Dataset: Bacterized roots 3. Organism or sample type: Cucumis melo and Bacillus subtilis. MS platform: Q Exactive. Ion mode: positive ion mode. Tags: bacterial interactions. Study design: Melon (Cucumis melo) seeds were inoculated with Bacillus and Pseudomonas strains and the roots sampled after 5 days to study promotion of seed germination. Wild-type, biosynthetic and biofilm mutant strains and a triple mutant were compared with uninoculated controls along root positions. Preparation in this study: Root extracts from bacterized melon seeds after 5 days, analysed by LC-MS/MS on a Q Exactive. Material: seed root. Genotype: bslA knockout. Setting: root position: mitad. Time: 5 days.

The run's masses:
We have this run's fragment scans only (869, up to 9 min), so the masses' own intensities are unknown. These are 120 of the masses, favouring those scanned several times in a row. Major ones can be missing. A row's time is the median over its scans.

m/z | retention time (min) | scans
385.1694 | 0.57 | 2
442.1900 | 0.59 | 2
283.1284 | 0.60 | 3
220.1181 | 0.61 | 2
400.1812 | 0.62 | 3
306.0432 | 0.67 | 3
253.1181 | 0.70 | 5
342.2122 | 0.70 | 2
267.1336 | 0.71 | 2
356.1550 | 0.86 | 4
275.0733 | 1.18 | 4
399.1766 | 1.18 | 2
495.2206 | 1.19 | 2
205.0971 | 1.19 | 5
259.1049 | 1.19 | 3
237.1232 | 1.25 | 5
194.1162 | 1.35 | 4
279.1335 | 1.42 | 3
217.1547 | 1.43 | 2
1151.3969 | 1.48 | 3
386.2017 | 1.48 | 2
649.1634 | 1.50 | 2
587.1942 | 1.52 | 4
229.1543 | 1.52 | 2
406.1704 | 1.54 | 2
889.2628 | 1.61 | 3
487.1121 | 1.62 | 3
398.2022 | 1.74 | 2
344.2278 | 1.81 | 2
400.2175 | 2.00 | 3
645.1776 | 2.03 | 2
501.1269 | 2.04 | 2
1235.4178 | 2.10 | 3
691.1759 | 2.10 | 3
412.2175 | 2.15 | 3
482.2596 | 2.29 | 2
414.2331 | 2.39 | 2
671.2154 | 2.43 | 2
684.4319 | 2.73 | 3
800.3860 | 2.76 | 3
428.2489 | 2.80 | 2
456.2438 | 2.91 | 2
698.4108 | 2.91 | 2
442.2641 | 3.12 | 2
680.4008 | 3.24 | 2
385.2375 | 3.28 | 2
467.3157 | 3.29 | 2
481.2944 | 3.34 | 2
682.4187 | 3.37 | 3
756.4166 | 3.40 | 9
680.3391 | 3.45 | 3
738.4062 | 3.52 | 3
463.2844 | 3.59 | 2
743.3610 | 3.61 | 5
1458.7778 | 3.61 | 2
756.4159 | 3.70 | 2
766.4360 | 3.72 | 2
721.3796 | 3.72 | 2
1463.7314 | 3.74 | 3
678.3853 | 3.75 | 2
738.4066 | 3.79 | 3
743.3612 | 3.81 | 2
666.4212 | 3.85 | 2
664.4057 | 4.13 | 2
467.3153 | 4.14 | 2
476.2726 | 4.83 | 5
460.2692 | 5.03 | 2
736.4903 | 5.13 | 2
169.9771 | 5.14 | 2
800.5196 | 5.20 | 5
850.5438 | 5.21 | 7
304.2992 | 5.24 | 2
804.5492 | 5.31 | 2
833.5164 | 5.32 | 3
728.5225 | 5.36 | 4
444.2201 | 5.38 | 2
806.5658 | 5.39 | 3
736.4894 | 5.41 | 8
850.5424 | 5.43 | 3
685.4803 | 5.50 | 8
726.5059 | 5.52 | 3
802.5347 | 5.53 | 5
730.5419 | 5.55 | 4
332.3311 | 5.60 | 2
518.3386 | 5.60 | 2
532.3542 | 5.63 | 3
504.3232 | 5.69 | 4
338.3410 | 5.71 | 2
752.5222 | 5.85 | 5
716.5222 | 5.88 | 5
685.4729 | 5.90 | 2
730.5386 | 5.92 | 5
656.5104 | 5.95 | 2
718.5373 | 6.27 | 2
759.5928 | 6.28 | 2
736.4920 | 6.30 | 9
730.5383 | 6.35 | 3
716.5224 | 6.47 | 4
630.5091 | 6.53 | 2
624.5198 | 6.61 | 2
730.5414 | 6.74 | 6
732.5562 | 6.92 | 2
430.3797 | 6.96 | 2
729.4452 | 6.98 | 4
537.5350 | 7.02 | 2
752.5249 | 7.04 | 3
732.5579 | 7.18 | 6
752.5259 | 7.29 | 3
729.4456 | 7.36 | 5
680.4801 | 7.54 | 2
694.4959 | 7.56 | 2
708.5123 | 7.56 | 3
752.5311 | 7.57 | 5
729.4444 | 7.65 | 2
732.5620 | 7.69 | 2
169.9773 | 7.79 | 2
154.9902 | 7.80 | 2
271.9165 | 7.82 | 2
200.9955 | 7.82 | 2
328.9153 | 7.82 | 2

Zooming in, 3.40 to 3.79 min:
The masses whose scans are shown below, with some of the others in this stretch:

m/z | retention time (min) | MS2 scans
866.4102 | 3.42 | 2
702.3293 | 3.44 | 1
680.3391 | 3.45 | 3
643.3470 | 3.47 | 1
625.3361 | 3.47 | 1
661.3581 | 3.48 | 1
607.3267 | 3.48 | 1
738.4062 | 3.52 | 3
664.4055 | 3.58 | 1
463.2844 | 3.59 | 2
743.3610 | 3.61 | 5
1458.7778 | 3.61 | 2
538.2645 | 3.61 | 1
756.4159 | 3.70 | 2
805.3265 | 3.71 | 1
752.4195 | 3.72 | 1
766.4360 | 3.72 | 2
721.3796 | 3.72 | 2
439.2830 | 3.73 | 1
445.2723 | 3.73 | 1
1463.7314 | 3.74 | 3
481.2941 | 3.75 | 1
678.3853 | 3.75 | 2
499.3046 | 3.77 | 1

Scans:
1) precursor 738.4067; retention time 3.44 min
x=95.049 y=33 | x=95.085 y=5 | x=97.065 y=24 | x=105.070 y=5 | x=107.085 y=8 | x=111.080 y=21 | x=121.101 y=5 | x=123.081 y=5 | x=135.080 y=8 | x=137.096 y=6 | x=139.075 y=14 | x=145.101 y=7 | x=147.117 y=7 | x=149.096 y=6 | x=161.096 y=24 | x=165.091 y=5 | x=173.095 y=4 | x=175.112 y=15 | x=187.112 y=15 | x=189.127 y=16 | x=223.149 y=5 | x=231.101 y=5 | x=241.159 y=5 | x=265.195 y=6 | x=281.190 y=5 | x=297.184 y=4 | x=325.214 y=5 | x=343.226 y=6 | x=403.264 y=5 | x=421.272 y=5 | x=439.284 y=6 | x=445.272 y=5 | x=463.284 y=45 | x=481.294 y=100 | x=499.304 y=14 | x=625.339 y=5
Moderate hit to Cucurbitacin B 2-O-beta-D-glucoside, C(O)C1OC(OC2CC3C(=CCC4C3(C)C(=O)CC3(C)C(C(C)(O)C(=O)C=CC(C)(C)OC(C)=O)C(O)CC43C)C(C)(C)C2=O)C(O)C(O)C1O; C38H56O13 as [M+NH4]+. The formula is firmer than the structure. (Lipids and lipid-like molecules > Steroids and steroid derivatives).
Peak formulas, by exact mass:
- 481.294 C30H41O5+
- 421.272 C28H37O3+
- 403.264 C28H35O2+
- 297.184 C20H25O2+
- 281.190 C20H25O+
- 265.195 C20H25+
- 241.159 C17H21O+
- 231.101 C14H15O3+
- 223.149 C17H19+
- 189.127 C13H17O+
- 187.112 C13H15O+
- 175.112 C12H15O+
- 165.091 C10H13O2+
- 161.096 C11H13O+
- 149.096 C10H13O+
- 147.117 C11H15+
- 145.101 C11H13+
- 139.075 C8H11O2+
- 137.096 C9H13O+
- 135.080 C9H11O+
- 123.081 C8H11O+
- 121.101 C9H13+
- 111.080 C7H11O+
- 107.085 C8H11+
- 97.065 C6H9O+
- 95.085 C7H11+
- 95.049 C6H7O+

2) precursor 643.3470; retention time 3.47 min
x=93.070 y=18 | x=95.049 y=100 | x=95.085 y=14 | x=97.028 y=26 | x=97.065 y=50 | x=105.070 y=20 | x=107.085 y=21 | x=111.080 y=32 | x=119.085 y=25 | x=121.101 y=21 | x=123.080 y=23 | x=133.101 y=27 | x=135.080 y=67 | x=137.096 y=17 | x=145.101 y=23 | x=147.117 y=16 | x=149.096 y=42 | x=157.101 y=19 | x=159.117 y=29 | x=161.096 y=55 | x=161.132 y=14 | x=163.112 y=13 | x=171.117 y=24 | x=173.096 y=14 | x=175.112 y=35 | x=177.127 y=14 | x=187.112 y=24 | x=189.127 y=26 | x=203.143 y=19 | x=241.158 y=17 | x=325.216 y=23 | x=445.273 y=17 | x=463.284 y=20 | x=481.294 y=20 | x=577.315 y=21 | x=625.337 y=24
Composition C36H51O10+; not identified further. Confidence 0.94. Class: Steroids and steroid derivatives.
Peak formulas, by exact mass:
- 625.337 C36H49O9+
- 577.315 C35H45O7+
- 481.294 C30H41O5+
- 463.284 C30H39O4+
- 445.273 C30H37O3+
- 325.216 C22H29O2+
- 241.158 C17H21O+
- 203.143 C14H19O+
- 189.127 C13H17O+
- 187.112 C13H15O+
- 177.127 C12H17O+
- 175.112 C12H15O+
- 173.096 C12H13O+
- 171.117 C13H15+
- 163.112 C11H15O+
- 161.132 C12H17+
- 161.096 C11H13O+
- 159.117 C12H15+
- 157.101 C12H13+
- 149.096 C10H13O+
- 147.117 C11H15+
- 145.101 C11H13+
- 137.096 C9H13O+
- 135.080 C9H11O+
- 133.101 C10H13+
- 123.080 C8H11O+
- 121.101 C9H13+
- 119.085 C9H11+
- 111.080 C7H11O+
- 107.085 C8H11+
- 105.070 C8H9+
- 97.065 C6H9O+
- 97.028 C5H5O2+
- 95.085 C7H11+
- 95.049 C6H7O+
- 93.070 C7H9+

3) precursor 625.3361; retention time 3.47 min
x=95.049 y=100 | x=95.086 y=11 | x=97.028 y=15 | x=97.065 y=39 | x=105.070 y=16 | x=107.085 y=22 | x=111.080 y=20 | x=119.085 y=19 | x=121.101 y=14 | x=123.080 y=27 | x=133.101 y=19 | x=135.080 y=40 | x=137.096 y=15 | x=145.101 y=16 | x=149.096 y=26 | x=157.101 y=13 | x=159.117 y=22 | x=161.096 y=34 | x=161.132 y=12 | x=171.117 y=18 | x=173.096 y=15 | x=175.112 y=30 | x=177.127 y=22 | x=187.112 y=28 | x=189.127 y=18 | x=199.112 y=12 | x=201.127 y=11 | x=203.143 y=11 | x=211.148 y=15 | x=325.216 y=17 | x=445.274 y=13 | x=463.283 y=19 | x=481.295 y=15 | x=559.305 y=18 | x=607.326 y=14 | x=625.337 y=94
Composition C36H49O9+; not identified further. Confidence 0.91.
Peak formulas, by exact mass:
- 625.337 C36H49O9+ precursor
- 607.326 C36H47O8+
- 559.305 C35H43O6+
- 481.295 C30H41O5+
- 463.283 C30H39O4+
- 445.274 C30H37O3+
- 325.216 C22H29O2+
- 211.148 C16H19+
- 203.143 C14H19O+
- 201.127 C14H17O+
- 199.112 C14H15O+
- 189.127 C13H17O+
- 187.112 C13H15O+
- 177.127 C12H17O+
- 175.112 C12H15O+
- 173.096 C12H13O+
- 171.117 C13H15+
- 161.132 C12H17+
- 161.096 C11H13O+
- 159.117 C12H15+
- 157.101 C12H13+
- 149.096 C10H13O+
- 145.101 C11H13+
- 137.096 C9H13O+
- 135.080 C9H11O+
- 133.101 C10H13+
- 123.080 C8H11O+
- 121.101 C9H13+
- 119.085 C9H11+
- 111.080 C7H11O+
- 107.085 C8H11+
- 105.070 C8H9+
- 97.065 C6H9O+
- 97.028 C5H5O2+
- 95.086 C7H11+
- 95.049 C6H7O+

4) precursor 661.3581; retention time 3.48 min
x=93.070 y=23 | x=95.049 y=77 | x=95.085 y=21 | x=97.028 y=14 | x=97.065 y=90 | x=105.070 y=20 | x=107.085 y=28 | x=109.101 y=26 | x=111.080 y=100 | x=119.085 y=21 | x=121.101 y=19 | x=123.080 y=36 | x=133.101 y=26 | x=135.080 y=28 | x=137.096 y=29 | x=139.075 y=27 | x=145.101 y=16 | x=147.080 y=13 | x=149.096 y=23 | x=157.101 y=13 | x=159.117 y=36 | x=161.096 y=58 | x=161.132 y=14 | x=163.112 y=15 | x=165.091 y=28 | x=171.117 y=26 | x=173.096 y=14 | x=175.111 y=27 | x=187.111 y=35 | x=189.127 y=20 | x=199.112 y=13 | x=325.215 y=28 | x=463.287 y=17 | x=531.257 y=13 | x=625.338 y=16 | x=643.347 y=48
Level 3: related to the [M+H-H2O]+ ion of 3-Epi-Isocucurbitacin D, CC(C)(O)C=CC(=O)C(C)(O)C1C(O)CC2(C)C3CC=C4C(CC(=O)C(O)C4(C)C)C3(C)C(=O)CC12C, with +C6H10O5 (+162.0528 Da). 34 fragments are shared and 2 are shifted. That gives C36H53O11+. Most simply a hexose added (glycoside), position undetermined. The formula is firmer than the structure.
Peak formulas, by exact mass:
- 643.347 C36H51O10+
- 625.338 C36H49O9+
- 531.257 C29H39O9+
- 325.215 C22H29O2+
- 189.127 C13H17O+
- 187.111 C13H15O+
- 175.111 C12H15O+
- 173.096 C12H13O+
- 171.117 C13H15+
- 165.091 C10H13O2+
- 163.112 C11H15O+
- 161.132 C12H17+
- 161.096 C11H13O+
- 159.117 C12H15+
- 157.101 C12H13+
- 149.096 C10H13O+
- 145.101 C11H13+
- 139.075 C8H11O2+
- 137.096 C9H13O+
- 135.080 C9H11O+
- 133.101 C10H13+
- 123.080 C8H11O+
- 121.101 C9H13+
- 119.085 C9H11+
- 111.080 C7H11O+
- 109.101 C8H13+
- 107.085 C8H11+
- 105.070 C8H9+
- 97.065 C6H9O+
- 95.085 C7H11+
- 95.049 C6H7O+
- 93.070 C7H9+

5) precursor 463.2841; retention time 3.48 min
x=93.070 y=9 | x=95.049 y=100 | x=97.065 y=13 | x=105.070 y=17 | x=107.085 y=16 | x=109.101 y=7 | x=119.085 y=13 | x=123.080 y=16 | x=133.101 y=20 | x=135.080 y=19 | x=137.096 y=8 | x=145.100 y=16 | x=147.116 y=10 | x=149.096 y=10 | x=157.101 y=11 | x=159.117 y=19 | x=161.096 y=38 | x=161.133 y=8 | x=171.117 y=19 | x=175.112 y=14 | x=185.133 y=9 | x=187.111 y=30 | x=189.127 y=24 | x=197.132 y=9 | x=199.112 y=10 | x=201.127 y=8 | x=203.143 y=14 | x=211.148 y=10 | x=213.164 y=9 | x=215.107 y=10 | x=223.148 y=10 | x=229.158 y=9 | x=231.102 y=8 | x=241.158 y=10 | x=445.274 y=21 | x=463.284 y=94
Tentative composition C30H39O4+. Confidence 0.76.
Peak formulas, by exact mass:
- 463.284 C30H39O4+ precursor
- 445.274 C30H37O3+
- 241.158 C17H21O+
- 231.102 C14H15O3+
- 229.158 C16H21O+
- 223.148 C17H19+
- 215.107 C14H15O2+
- 213.164 C16H21+
- 211.148 C16H19+
- 203.143 C14H19O+
- 201.127 C14H17O+
- 199.112 C14H15O+
- 197.132 C15H17+
- 189.127 C13H17O+
- 187.111 C13H15O+
- 185.133 C14H17+
- 175.112 C12H15O+
- 171.117 C13H15+
- 161.133 C12H17+
- 161.096 C11H13O+
- 159.117 C12H15+
- 157.101 C12H13+
- 149.096 C10H13O+
- 147.116 C11H15+
- 145.100 C11H13+
- 137.096 C9H13O+
- 135.080 C9H11O+
- 133.101 C10H13+
- 123.080 C8H11O+
- 119.085 C9H11+
- 109.101 C8H13+
- 107.085 C8H11+
- 105.070 C8H9+
- 97.065 C6H9O+
- 95.049 C6H7O+
- 93.070 C7H9+

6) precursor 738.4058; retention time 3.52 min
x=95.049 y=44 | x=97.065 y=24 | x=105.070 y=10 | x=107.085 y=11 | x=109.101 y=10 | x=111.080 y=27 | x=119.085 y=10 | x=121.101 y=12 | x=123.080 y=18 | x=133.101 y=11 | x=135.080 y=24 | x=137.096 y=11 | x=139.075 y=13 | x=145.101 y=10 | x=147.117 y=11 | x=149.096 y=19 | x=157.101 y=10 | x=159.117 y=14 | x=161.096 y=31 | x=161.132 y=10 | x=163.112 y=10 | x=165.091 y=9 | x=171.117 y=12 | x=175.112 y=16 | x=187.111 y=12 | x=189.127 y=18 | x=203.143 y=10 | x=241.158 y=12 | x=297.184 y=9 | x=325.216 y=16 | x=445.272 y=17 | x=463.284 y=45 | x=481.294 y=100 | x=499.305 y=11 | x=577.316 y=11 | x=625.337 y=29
C38H56O13, [M+NH4]+: Cucurbitacin B 2-O-beta-D-glucoside or an isomer (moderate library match). CC(=O)OC(C)(C)C=CC(=O)C(C)(O)C1C(O)CC2(C)C3CC=C4C(CC(OC5OC(CO)C(O)C(O)C5O)C(=O)C4(C)C)C3(C)C(=O)CC12C. Class: Steroids and steroid derivatives.
Peak formulas, by exact mass:
- 481.294 C30H41O5+
- 325.216 C22H29O2+
- 297.184 C20H25O2+
- 241.158 C17H21O+
- 203.143 C14H19O+
- 189.127 C13H17O+
- 187.111 C13H15O+
- 175.112 C12H15O+
- 171.117 C13H15+
- 165.091 C10H13O2+
- 163.112 C11H15O+
- 161.132 C12H17+
- 161.096 C11H13O+
- 159.117 C12H15+
- 157.101 C12H13+
- 149.096 C10H13O+
- 147.117 C11H15+
- 145.101 C11H13+
- 139.075 C8H11O2+
- 137.096 C9H13O+
- 135.080 C9H11O+
- 133.101 C10H13+
- 123.080 C8H11O+
- 121.101 C9H13+
- 119.085 C9H11+
- 111.080 C7H11O+
- 109.101 C8H13+
- 107.085 C8H11+
- 97.065 C6H9O+
- 95.049 C6H7O+

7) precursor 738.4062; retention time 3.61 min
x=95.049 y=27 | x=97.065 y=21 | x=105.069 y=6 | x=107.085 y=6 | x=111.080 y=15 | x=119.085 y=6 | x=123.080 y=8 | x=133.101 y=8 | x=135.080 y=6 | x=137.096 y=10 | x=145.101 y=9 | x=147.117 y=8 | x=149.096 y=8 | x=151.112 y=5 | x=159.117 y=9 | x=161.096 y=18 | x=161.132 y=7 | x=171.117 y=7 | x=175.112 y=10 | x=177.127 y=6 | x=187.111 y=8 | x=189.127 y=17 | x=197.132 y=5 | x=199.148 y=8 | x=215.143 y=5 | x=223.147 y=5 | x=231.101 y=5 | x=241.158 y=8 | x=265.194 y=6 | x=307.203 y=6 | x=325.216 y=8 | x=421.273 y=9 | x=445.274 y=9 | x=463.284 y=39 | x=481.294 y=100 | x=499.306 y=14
[M+NH4]+, C38H56O13, CC(=O)OC(C)(C)C=CC(=O)C(C)(O)C1C(O)CC2(C)C3CC=C4C(CC(OC5OC(CO)C(O)C(O)C5O)C(=O)C4(C)C)C3(C)C(=O)CC12C, Cucurbitacin B 2-O-beta-D-glucoside [level 2] Stereochemistry is not determined. (Lipids and lipid-like molecules / Steroids and steroid derivatives).
Peak formulas, by exact mass:
- 481.294 C30H41O5+
- 421.273 C28H37O3+
- 325.216 C22H29O2+
- 265.194 C20H25+
- 241.158 C17H21O+
- 231.101 C14H15O3+
- 223.147 C17H19+
- 215.143 C15H19O+
- 199.148 C15H19+
- 189.127 C13H17O+
- 187.111 C13H15O+
- 177.127 C12H17O+
- 175.112 C12H15O+
- 171.117 C13H15+
- 161.132 C12H17+
- 161.096 C11H13O+
- 159.117 C12H15+
- 151.112 C10H15O+
- 149.096 C10H13O+
- 147.117 C11H15+
- 145.101 C11H13+
- 137.096 C9H13O+
- 135.080 C9H11O+
- 133.101 C10H13+
- 123.080 C8H11O+
- 119.085 C9H11+
- 111.080 C7H11O+
- 107.085 C8H11+
- 97.065 C6H9O+
- 95.049 C6H7O+

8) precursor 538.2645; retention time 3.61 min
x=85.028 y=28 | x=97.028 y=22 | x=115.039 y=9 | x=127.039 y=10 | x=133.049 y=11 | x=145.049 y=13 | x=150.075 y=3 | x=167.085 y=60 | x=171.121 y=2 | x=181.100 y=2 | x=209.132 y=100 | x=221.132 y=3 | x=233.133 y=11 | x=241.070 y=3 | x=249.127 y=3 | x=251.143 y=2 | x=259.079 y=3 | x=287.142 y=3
Likely formula C27H36O10 ([M+NH4]+, ion C27H40NO10+). Confidence 0.91.
Peak formulas, by exact mass:
- 233.133 C18H17+
- 209.132 C16H17+
- 167.085 C13H11+
- 145.049 C6H9O4+
- 133.049 C5H9O4+
- 127.039 C6H7O3+
- 115.039 C5H7O3+
- 97.028 C5H5O2+
- 85.028 C4H5O2+

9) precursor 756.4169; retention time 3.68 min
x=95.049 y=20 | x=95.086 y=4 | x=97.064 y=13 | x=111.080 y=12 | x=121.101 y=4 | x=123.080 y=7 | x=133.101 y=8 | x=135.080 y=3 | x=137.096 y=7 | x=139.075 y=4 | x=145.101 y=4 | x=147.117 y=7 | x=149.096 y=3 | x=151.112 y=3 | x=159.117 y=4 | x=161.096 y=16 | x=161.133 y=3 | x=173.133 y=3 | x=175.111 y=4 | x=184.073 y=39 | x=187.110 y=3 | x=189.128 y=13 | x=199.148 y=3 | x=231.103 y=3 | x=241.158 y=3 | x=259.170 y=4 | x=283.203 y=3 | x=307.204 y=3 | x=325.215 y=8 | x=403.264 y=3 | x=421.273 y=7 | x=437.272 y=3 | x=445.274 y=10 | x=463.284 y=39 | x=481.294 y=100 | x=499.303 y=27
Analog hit: Cucurbitacin B 2-O-beta-D-glucoside | CC(=O)OC(C)(C)C=CC(=O)C(C)(O)C1C(O)CC2(C)C3CC=C4C(CC(OC5OC(CO)C(O)C(O)C5O)C(=O)C4(C)C)C3(C)C(=O)CC12C | [M+NH4]+ | delta +18.0106 | +H2O. 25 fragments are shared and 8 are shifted. Ion formula C38H62NO14+. The link is tentative.
Peak formulas, by exact mass:
- 499.303 C30H43O6+
- 325.215 C22H29O2+
- 259.170 C17H23O2+
- 241.158 C17H21O+
- 199.148 C15H19+
- 189.128 C13H17O+
- 175.111 C12H15O+
- 161.133 C12H17+
- 161.096 C11H13O+
- 159.117 C12H15+
- 151.112 C10H15O+
- 149.096 C10H13O+
- 147.117 C11H15+
- 145.101 C11H13+
- 139.075 C8H11O2+
- 137.096 C9H13O+
- 135.080 C9H11O+
- 133.101 C10H13+
- 123.080 C8H11O+
- 121.101 C9H13+
- 111.080 C7H11O+
- 97.064 C6H9O+
- 95.086 C7H11+
- 95.049 C6H7O+

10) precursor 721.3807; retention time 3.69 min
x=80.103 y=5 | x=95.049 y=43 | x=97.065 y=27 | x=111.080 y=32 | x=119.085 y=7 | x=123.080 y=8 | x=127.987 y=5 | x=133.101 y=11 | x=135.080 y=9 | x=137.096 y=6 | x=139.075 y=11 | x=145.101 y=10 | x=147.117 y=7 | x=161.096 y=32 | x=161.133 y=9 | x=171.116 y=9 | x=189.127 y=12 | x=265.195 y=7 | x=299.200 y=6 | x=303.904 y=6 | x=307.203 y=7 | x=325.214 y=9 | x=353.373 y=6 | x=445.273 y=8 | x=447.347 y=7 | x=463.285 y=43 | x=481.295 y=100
Tentative: Cucurbitacin B 2-O-beta-D-glucoside (C38H56O13, [M+H]+), CC(=O)OC(C)(C)C=CC(=O)C(C)(O)C1C(O)CC2(C)C3CC=C4C(CC(OC5OC(CO)C(O)C(O)C5O)C(=O)C4(C)C)C3(C)C(=O)CC12C, or a close isomer. Belongs to Lipids and lipid-like molecules > Steroids and steroid derivatives.
Peak formulas, by exact mass:
- 481.295 C30H41O5+
- 463.285 C30H39O4+
- 265.195 C20H25+
- 189.127 C13H17O+
- 171.116 C13H15+
- 161.133 C12H17+
- 161.096 C11H13O+
- 147.117 C11H15+
- 145.101 C11H13+
- 139.075 C8H11O2+
- 137.096 C9H13O+
- 135.080 C9H11O+
- 133.101 C10H13+
- 123.080 C8H11O+
- 119.085 C9H11+
- 111.080 C7H11O+
- 97.065 C6H9O+
- 95.049 C6H7O+

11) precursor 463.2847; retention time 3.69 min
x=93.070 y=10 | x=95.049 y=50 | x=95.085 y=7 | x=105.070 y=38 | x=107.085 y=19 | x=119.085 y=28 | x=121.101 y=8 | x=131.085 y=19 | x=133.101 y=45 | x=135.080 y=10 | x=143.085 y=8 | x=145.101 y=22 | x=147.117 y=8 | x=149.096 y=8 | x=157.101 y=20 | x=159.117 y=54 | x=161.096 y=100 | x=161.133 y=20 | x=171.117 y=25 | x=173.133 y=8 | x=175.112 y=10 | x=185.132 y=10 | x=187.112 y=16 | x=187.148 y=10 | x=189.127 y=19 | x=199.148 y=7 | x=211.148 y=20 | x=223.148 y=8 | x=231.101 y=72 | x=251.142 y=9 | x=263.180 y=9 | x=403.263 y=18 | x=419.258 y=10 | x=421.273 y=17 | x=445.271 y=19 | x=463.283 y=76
Composition C30H39O4+; not identified further. Confidence 0.90.
Peak formulas, by exact mass:
- 463.283 C30H39O4+ precursor
- 421.273 C28H37O3+
- 419.258 C28H35O3+
- 403.263 C28H35O2+
- 251.142 C18H19O+
- 231.101 C14H15O3+
- 223.148 C17H19+
- 211.148 C16H19+
- 199.148 C15H19+
- 189.127 C13H17O+
- 187.148 C14H19+
- 187.112 C13H15O+
- 185.132 C14H17+
- 175.112 C12H15O+
- 173.133 C13H17+
- 171.117 C13H15+
- 161.133 C12H17+
- 161.096 C11H13O+
- 159.117 C12H15+
- 157.101 C12H13+
- 149.096 C10H13O+
- 147.117 C11H15+
- 145.101 C11H13+
- 143.085 C11H11+
- 135.080 C9H11O+
- 133.101 C10H13+
- 131.085 C10H11+
- 121.101 C9H13+
- 119.085 C9H11+
- 107.085 C8H11+
- 105.070 C8H9+
- 95.085 C7H11+
- 95.049 C6H7O+
- 93.070 C7H9+

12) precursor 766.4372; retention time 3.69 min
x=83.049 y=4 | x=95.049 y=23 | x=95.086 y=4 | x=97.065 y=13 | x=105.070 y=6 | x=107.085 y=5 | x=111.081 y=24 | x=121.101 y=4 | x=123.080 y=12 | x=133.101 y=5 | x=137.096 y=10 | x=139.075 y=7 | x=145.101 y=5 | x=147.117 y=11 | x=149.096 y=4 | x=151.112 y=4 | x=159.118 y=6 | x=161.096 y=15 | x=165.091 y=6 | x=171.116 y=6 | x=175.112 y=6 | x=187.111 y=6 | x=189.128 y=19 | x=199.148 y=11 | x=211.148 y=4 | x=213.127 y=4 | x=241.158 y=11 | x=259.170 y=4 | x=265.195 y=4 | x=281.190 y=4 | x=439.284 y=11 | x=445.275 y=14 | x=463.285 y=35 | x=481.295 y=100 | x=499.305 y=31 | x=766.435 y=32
Level 3: related to the [M+NH4]+ ion of Cucurbitacin B 2-O-beta-D-glucoside, CC(=O)OC(C)(C)C=CC(=O)C(C)(O)C1C(O)CC2(C)C3CC=C4C(CC(OC5OC(CO)C(O)C(O)C5O)C(=O)C4(C)C)C3(C)C(=O)CC12C, with +C2H4 (+28.0313 Da). 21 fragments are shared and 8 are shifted. Ion C40H64NO13+, neutral C40H60O13. The scaffold is a hypothesis.
Peak formulas, by exact mass:
- 766.435 C40H64NO13+ precursor
- 499.305 C30H43O6+
- 481.295 C30H41O5+
- 241.158 C17H21O+
- 211.148 C16H19+
- 199.148 C15H19+
- 189.128 C13H17O+
- 187.111 C13H15O+
- 175.112 C12H15O+
- 171.116 C13H15+
- 161.096 C11H13O+
- 159.118 C12H15+
- 151.112 C10H15O+
- 149.096 C10H13O+
- 147.117 C11H15+
- 145.101 C11H13+
- 139.075 C8H11O2+
- 137.096 C9H13O+
- 133.101 C10H13+
- 123.080 C8H11O+
- 121.101 C9H13+
- 111.081 C7H11O+
- 107.085 C8H11+
- 105.070 C8H9+
- 97.065 C6H9O+
- 95.086 C7H11+
- 95.049 C6H7O+

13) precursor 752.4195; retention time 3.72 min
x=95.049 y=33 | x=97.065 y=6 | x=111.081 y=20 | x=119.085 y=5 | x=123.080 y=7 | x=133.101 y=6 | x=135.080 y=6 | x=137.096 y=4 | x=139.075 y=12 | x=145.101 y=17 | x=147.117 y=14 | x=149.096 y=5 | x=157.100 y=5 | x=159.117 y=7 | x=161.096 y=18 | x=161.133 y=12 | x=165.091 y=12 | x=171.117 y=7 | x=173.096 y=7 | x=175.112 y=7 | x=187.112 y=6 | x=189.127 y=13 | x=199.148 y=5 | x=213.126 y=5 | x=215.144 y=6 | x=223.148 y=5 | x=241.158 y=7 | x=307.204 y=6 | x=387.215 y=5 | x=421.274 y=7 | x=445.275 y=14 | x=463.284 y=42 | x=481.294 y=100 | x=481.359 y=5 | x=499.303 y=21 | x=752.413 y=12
Level 3: related to the [M+NH4]+ ion of Cucurbitacin B 2-O-beta-D-glucoside, CC(=O)OC(C)(C)C=CC(=O)C(C)(O)C1C(O)CC2(C)C3CC=C4C(CC(OC5OC(CO)C(O)C(O)C5O)C(=O)C4(C)C)C3(C)C(=O)CC12C, with +CH2 (+14.0157 Da). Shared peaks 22, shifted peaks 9. Likely C39H58O13, observed as [M+NH4]+. The link is tentative.
Peak formulas, by exact mass:
- 752.413 C39H62NO13+ precursor
- 499.303 C30H43O6+
- 481.294 C30H41O5+
- 421.274 C28H37O3+
- 241.158 C17H21O+
- 223.148 C17H19+
- 199.148 C15H19+
- 189.127 C13H17O+
- 187.112 C13H15O+
- 175.112 C12H15O+
- 171.117 C13H15+
- 161.133 C12H17+
- 161.096 C11H13O+
- 159.117 C12H15+
- 157.100 C12H13+
- 149.096 C10H13O+
- 147.117 C11H15+
- 145.101 C11H13+
- 139.075 C8H11O2+
- 137.096 C9H13O+
- 135.080 C9H11O+
- 133.101 C10H13+
- 123.080 C8H11O+
- 119.085 C9H11+
- 111.081 C7H11O+
- 97.065 C6H9O+
- 95.049 C6H7O+

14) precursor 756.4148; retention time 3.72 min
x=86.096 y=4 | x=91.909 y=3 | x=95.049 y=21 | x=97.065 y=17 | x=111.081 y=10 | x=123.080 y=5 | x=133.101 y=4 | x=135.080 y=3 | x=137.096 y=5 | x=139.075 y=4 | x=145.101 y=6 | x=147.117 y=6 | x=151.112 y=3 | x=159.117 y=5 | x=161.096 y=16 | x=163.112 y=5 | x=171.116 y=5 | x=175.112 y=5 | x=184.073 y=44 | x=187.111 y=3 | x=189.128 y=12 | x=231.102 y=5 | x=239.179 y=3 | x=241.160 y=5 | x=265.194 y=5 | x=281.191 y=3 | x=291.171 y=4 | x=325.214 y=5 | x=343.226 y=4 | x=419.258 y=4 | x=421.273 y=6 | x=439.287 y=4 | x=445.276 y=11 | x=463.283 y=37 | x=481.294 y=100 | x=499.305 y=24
Formula only (level 4): ion C38H62NO14+; adduct uncertain.
Peak formulas, by exact mass:
- 499.305 C30H43O6+
- 343.226 C22H31O3+
- 265.194 C20H25+
- 231.102 C14H15O3+
- 189.128 C13H17O+
- 175.112 C12H15O+
- 171.116 C13H15+
- 163.112 C11H15O+
- 161.096 C11H13O+
- 159.117 C12H15+
- 147.117 C11H15+
- 145.101 C11H13+
- 139.075 C8H11O2+
- 137.096 C9H13O+
- 123.080 C8H11O+
- 111.081 C7H11O+
- 97.065 C6H9O+
- 95.049 C6H7O+

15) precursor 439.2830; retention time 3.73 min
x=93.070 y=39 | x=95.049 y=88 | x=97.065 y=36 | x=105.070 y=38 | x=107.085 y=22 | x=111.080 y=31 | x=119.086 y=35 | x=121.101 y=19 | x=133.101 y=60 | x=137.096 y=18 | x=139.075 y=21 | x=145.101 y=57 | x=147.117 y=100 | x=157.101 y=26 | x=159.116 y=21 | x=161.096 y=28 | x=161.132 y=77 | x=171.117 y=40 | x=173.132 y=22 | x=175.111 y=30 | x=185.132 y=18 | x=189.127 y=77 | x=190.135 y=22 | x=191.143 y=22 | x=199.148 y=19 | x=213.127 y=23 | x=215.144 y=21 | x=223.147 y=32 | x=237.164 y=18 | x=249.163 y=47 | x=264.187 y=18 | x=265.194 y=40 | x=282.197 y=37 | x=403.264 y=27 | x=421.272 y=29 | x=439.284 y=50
Composition C28H39O4+; not identified further. Confidence 0.98. Class: Steroids and steroid derivatives.
Peak formulas, by exact mass:
- 439.284 C28H39O4+ precursor
- 403.264 C28H35O2+
- 282.197 C20H26O+•
- 265.194 C20H25+
- 264.187 C20H24+•
- 249.163 C19H21+
- 237.164 C18H21+
- 223.147 C17H19+
- 215.144 C15H19O+
- 213.127 C15H17O+
- 199.148 C15H19+
- 191.143 C13H19O+
- 190.135 C13H18O+•
- 189.127 C13H17O+
- 185.132 C14H17+
- 175.111 C12H15O+
- 173.132 C13H17+
- 171.117 C13H15+
- 161.132 C12H17+
- 161.096 C11H13O+
- 159.116 C12H15+
- 157.101 C12H13+
- 147.117 C11H15+
- 145.101 C11H13+
- 139.075 C8H11O2+
- 137.096 C9H13O+
- 133.101 C10H13+
- 121.101 C9H13+
- 119.086 C9H11+
- 111.080 C7H11O+
- 107.085 C8H11+
- 105.070 C8H9+
- 97.065 C6H9O+
- 95.049 C6H7O+
- 93.070 C7H9+

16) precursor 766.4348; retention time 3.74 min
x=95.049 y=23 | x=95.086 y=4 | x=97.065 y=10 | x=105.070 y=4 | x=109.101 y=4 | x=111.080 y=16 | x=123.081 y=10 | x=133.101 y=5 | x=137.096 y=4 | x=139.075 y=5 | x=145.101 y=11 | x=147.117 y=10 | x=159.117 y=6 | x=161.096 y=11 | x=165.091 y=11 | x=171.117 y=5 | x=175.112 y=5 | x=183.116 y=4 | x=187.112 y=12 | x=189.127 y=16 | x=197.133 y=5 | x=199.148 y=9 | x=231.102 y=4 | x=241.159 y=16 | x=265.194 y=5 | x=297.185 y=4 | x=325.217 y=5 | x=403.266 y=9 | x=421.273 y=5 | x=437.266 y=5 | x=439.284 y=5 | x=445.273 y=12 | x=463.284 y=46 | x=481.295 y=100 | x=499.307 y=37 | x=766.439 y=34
Level 3: related to the [M+NH4]+ ion of Cucurbitacin B 2-O-beta-D-glucoside, CC(=O)OC(C)(C)C=CC(=O)C(C)(O)C1C(O)CC2(C)C3CC=C4C(CC(OC5OC(CO)C(O)C(O)C5O)C(=O)C4(C)C)C3(C)C(=O)CC12C, with +C2H4 (+28.0313 Da). (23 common, 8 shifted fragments) Formula C40H60O13, [M+NH4]+. The formula is firmer than the structure.
Peak formulas, by exact mass:
- 766.439 C40H64NO13+ precursor
- 481.295 C30H41O5+
- 421.273 C28H37O3+
- 325.217 C22H29O2+
- 241.159 C17H21O+
- 231.102 C14H15O3+
- 199.148 C15H19+
- 197.133 C15H17+
- 189.127 C13H17O+
- 187.112 C13H15O+
- 183.116 C14H15+
- 175.112 C12H15O+
- 171.117 C13H15+
- 161.096 C11H13O+
- 159.117 C12H15+
- 147.117 C11H15+
- 145.101 C11H13+
- 139.075 C8H11O2+
- 137.096 C9H13O+
- 133.101 C10H13+
- 123.081 C8H11O+
- 111.080 C7H11O+
- 109.101 C8H13+
- 105.070 C8H9+
- 97.065 C6H9O+
- 95.086 C7H11+
- 95.049 C6H7O+

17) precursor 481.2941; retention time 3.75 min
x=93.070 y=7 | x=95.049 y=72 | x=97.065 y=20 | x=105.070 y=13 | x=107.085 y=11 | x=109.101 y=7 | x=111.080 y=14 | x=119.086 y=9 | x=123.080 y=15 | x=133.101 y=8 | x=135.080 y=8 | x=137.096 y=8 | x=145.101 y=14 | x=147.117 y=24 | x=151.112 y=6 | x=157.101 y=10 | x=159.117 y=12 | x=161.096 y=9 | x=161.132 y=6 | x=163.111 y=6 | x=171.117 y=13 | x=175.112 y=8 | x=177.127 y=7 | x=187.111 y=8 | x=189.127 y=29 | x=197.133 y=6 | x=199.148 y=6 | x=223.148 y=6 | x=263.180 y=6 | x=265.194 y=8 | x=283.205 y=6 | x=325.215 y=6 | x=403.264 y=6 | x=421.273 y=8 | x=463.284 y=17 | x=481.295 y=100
Composition C30H41O5+; not identified further. Confidence 1.00. Class: Steroids and steroid derivatives.
Peak formulas, by exact mass:
- 481.295 C30H41O5+ precursor
- 463.284 C30H39O4+
- 421.273 C28H37O3+
- 403.264 C28H35O2+
- 325.215 C22H29O2+
- 283.205 C20H27O+
- 265.194 C20H25+
- 263.180 C20H23+
- 223.148 C17H19+
- 199.148 C15H19+
- 197.133 C15H17+
- 189.127 C13H17O+
- 187.111 C13H15O+
- 177.127 C12H17O+
- 175.112 C12H15O+
- 171.117 C13H15+
- 163.111 C11H15O+
- 161.132 C12H17+
- 161.096 C11H13O+
- 159.117 C12H15+
- 157.101 C12H13+
- 151.112 C10H15O+
- 147.117 C11H15+
- 145.101 C11H13+
- 137.096 C9H13O+
- 135.080 C9H11O+
- 133.101 C10H13+
- 123.080 C8H11O+
- 119.086 C9H11+
- 111.080 C7H11O+
- 109.101 C8H13+
- 107.085 C8H11+
- 105.070 C8H9+
- 97.065 C6H9O+
- 95.049 C6H7O+
- 93.070 C7H9+

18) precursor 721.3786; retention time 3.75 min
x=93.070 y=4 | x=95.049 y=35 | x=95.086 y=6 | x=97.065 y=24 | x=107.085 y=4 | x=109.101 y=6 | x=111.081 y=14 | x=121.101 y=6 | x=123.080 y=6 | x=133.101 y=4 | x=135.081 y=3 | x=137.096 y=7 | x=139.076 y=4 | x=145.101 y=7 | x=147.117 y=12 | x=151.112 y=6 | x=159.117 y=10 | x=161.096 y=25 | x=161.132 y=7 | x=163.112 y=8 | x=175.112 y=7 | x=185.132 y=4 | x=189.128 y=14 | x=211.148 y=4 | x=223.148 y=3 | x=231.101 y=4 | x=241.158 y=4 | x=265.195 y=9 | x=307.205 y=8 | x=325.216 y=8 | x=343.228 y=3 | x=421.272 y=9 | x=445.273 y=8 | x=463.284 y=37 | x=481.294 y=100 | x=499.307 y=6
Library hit: Cucurbitacin B 2-O-beta-D-glucoside; C38H56O13; [M+H]+; CC(=O)OC(C)(C)C=CC(=O)C(C)(O)C1C(O)CC2(C)C3CC=C4C(CC(OC5OC(CO)C(O)C(O)C5O)C(=O)C4(C)C)C3(C)C(=O)CC12C. A positional isomer or stereoisomer could give the same spectrum. Belongs to Lipids and lipid-like molecules > Steroids and steroid derivatives.
Peak formulas, by exact mass:
- 481.294 C30H41O5+
- 463.284 C30H39O4+
- 421.272 C28H37O3+
- 325.216 C22H29O2+
- 307.205 C22H27O+
- 265.195 C20H25+
- 231.101 C14H15O3+
- 189.128 C13H17O+
- 185.132 C14H17+
- 175.112 C12H15O+
- 163.112 C11H15O+
- 161.132 C12H17+
- 161.096 C11H13O+
- 159.117 C12H15+
- 151.112 C10H15O+
- 147.117 C11H15+
- 145.101 C11H13+
- 139.076 C8H11O2+
- 137.096 C9H13O+
- 135.081 C9H11O+
- 133.101 C10H13+
- 123.080 C8H11O+
- 121.101 C9H13+
- 111.081 C7H11O+
- 109.101 C8H13+
- 107.085 C8H11+
- 97.065 C6H9O+
- 95.086 C7H11+
- 95.049 C6H7O+
- 93.070 C7H9+

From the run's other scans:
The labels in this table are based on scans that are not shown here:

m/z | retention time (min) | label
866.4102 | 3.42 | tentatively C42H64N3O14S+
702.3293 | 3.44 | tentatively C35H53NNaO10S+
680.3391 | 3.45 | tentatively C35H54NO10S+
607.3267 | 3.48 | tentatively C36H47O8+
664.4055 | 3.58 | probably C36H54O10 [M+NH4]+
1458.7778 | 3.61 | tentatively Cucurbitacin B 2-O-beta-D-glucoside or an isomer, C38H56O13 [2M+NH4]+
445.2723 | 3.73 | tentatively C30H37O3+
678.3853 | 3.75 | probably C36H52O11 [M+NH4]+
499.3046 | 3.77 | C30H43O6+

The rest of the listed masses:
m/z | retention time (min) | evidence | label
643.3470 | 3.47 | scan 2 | C36H51O10+
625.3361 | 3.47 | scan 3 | C36H49O9+
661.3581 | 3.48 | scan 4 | C36H53O11+
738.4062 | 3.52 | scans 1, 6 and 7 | putatively Cucurbitacin B 2-O-beta-D-glucoside or an isomer, C38H56O13 [M+NH4]+
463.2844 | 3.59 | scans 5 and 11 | tentatively C30H39O4+
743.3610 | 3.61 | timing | probably [M+Na]+ of the molecule that gives 738.4062 (putatively Cucurbitacin B 2-O-beta-D-glucoside or an isomer)
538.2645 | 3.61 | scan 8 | probably C27H36O10 [M+NH4]+
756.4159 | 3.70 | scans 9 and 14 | C38H62NO14+
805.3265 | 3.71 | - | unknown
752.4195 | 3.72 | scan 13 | probably C39H58O13 [M+NH4]+
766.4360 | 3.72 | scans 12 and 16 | probably C40H60O13 [M+NH4]+
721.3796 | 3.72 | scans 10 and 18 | putatively Cucurbitacin B 2-O-beta-D-glucoside or an isomer, C38H56O13 [M+H]+
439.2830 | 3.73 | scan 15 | C28H39O4+
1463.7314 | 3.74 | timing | probably [2M+Na]+ of the molecule that gives 721.3796 (putatively Cucurbitacin B 2-O-beta-D-glucoside or an isomer)
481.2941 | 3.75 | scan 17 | C30H41O5+

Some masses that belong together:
- At 3.52 min, 2 masses probably come from one molecule, putatively Cucurbitacin B 2-O-beta-D-glucoside or an isomer (C38H56O13): 738.4062 [M+NH4]+ and 743.3610 [M+Na]+.
- At 3.72 min, 2 masses probably come from one molecule, putatively Cucurbitacin B 2-O-beta-D-glucoside or an isomer (C38H56O13): 721.3796 [M+H]+ and 1463.7314 [2M+Na]+.